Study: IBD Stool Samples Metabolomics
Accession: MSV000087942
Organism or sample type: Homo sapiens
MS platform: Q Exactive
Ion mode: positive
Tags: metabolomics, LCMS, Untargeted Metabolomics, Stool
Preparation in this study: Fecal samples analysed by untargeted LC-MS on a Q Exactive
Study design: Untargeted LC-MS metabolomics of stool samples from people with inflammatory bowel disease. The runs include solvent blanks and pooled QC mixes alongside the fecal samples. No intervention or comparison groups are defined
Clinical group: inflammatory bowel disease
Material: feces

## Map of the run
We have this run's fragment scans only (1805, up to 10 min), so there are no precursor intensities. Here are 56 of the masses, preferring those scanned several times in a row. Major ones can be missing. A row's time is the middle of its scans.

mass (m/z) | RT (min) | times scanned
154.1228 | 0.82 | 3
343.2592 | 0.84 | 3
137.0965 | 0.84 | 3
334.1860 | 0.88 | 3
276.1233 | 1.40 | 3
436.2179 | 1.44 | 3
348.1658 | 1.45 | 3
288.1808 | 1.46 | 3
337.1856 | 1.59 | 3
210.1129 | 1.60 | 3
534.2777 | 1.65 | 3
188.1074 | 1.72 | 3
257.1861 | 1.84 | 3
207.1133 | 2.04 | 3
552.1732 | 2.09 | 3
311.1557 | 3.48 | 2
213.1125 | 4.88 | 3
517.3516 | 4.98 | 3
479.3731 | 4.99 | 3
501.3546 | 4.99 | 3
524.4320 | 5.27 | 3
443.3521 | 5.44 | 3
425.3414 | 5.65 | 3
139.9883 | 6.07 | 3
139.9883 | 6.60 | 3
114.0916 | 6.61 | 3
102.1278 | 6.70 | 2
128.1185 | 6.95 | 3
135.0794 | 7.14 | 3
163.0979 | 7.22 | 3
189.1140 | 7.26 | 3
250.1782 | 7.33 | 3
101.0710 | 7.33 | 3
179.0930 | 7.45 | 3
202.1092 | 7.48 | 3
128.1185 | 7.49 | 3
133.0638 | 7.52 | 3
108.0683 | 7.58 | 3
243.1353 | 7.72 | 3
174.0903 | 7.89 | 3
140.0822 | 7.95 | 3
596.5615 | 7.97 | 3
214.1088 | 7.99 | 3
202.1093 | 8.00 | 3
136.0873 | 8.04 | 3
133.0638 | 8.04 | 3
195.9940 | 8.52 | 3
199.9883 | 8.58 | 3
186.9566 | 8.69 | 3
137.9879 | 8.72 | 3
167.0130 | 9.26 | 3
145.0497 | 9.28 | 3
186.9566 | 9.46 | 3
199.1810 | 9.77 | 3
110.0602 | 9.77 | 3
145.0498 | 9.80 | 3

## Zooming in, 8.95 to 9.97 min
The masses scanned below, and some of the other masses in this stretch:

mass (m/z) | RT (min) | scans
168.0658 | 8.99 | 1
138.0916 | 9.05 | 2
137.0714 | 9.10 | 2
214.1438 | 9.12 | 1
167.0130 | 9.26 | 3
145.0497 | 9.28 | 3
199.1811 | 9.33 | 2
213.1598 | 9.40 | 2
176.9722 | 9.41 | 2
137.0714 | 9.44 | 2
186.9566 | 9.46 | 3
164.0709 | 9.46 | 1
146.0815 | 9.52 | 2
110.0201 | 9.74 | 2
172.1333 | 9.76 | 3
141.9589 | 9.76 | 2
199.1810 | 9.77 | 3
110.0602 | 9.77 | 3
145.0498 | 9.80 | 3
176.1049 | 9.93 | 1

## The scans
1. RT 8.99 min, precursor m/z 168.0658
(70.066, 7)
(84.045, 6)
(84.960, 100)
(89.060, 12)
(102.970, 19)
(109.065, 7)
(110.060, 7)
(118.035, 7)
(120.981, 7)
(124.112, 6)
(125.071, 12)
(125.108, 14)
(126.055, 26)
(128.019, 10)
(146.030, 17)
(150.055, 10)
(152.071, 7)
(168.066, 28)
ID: C8H10NO3+; most likely C8H9NO3 as [M+H]+. No structure assigned. Some main peaks are unassigned, so the spectrum may be mixed.

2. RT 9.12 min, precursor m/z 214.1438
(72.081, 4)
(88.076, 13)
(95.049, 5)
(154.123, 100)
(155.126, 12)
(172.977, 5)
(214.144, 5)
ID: C11H20NO3+; most likely C11H19NO3 as [M+H]+. No structure assigned.
Fragment ions: 72.081 = C4H10N+ (loss of C7H10O3); 88.076 = C4H10NO+ (loss of C7H10O2); 95.049 = C6H7O+ (loss of C5H13NO2); 154.123 = C9H16NO+ (loss of C2H4O2); 214.144 = C11H20NO3+ (precursor)

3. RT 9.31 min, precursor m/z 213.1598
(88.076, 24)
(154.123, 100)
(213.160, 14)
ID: C11H21N2O2+; most likely C11H20N2O2 as [M+H]+. No structure assigned.
Ranked candidates for C11H20N2O2 [M+H]+: 2-(1-morpholin-4-ylcyclopentyl)acetamide, NC(=O)CC1(N2CCOCC2)CCCC1 0.13; not listed 0.87
Fragment ions: 88.076 = C4H10NO+ (loss of C7H11NO); 154.123 = C9H16NO+ (loss of C2H5NO); 213.160 = C11H21N2O2+ (precursor)

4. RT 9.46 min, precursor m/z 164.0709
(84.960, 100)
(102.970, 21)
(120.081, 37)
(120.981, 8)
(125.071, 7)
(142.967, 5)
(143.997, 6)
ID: Reads as calcium adduct ion (CaC3H14N3O2+).

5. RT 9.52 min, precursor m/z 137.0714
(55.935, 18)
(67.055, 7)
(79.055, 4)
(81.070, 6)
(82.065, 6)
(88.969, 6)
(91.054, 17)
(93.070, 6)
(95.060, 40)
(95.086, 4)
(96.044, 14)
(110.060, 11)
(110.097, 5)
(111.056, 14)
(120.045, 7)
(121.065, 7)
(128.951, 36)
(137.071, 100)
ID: Ion formula C7H9N2O+; adduct and structure open.
Fragment ions: 67.055 = C5H7+ (loss of C2H2N2O); 79.055 = C6H7+ (loss of CH2N2O); 81.070 = C6H9+ (loss of CN2O); 82.065 = C5H8N+ (loss of C2HNO); 95.060 = C5H7N2+ (loss of C2H2O); 96.044 = C5H6NO+ (loss of C2H3N); 110.060 = C6H8NO+ (loss of HCN); 111.056 = C5H7N2O+ (loss of C2H2); 120.045 = C7H6NO+ (loss of NH3); 137.071 = C7H9N2O+ (precursor)

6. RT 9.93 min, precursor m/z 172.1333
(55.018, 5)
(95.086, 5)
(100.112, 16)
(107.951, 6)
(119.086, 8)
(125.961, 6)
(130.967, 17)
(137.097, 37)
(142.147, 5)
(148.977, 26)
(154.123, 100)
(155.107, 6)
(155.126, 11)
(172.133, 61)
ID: [M+H]+ of C9H17NO2. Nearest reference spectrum gabapentin, C1CCCCC1(CN)CC(=O)O; the fit is partial, so an isomer is as likely.
Fragment ions: 55.018 = C3H3O+ (loss of C6H15NO); 95.086 = C7H11+ (loss of C2H7NO2); 119.086 = C9H11+ (loss of 2 H2O + NH3); 137.097 = C9H13O+ (loss of H2O + NH3); 154.123 = C9H16NO+ (loss of H2O); 155.107 = C9H15O2+ (loss of NH3); 172.133 = C9H18NO2+ (precursor)

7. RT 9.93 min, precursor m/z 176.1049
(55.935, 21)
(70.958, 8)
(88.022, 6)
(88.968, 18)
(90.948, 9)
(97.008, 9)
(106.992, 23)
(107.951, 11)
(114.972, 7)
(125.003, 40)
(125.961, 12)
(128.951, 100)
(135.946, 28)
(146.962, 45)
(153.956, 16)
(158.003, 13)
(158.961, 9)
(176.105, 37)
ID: Tentative composition C9H15NNaO+. This ion alone may not settle the call. Some main peaks are unassigned, so the spectrum may be mixed.

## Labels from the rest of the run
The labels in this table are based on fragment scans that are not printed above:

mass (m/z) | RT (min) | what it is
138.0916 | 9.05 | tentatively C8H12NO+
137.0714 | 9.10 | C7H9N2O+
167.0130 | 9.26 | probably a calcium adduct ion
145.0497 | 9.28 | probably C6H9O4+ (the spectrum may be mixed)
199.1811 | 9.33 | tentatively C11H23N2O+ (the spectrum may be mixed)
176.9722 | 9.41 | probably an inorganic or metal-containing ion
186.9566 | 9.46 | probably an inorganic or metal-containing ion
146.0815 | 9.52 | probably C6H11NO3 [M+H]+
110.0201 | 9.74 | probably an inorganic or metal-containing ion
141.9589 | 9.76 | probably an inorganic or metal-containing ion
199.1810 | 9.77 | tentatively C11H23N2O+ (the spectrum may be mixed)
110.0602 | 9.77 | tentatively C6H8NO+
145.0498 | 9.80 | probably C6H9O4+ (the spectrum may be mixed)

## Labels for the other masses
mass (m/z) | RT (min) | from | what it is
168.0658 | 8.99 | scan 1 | probably C8H9NO3 [M+H]+ (the spectrum may be mixed)
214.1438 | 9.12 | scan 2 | probably C11H19NO3 [M+H]+
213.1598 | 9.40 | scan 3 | probably C11H20N2O2 [M+H]+
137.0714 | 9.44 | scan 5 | C7H9N2O+
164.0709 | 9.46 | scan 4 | probably a calcium adduct ion
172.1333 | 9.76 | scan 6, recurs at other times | tentatively gabapentin or an isomer, C9H17NO2 [M+H]+ (perhaps background, or a peak's tail)
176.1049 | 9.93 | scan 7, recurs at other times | tentatively C9H15NNaO+ (the spectrum may be mixed) (perhaps background, or a peak's tail)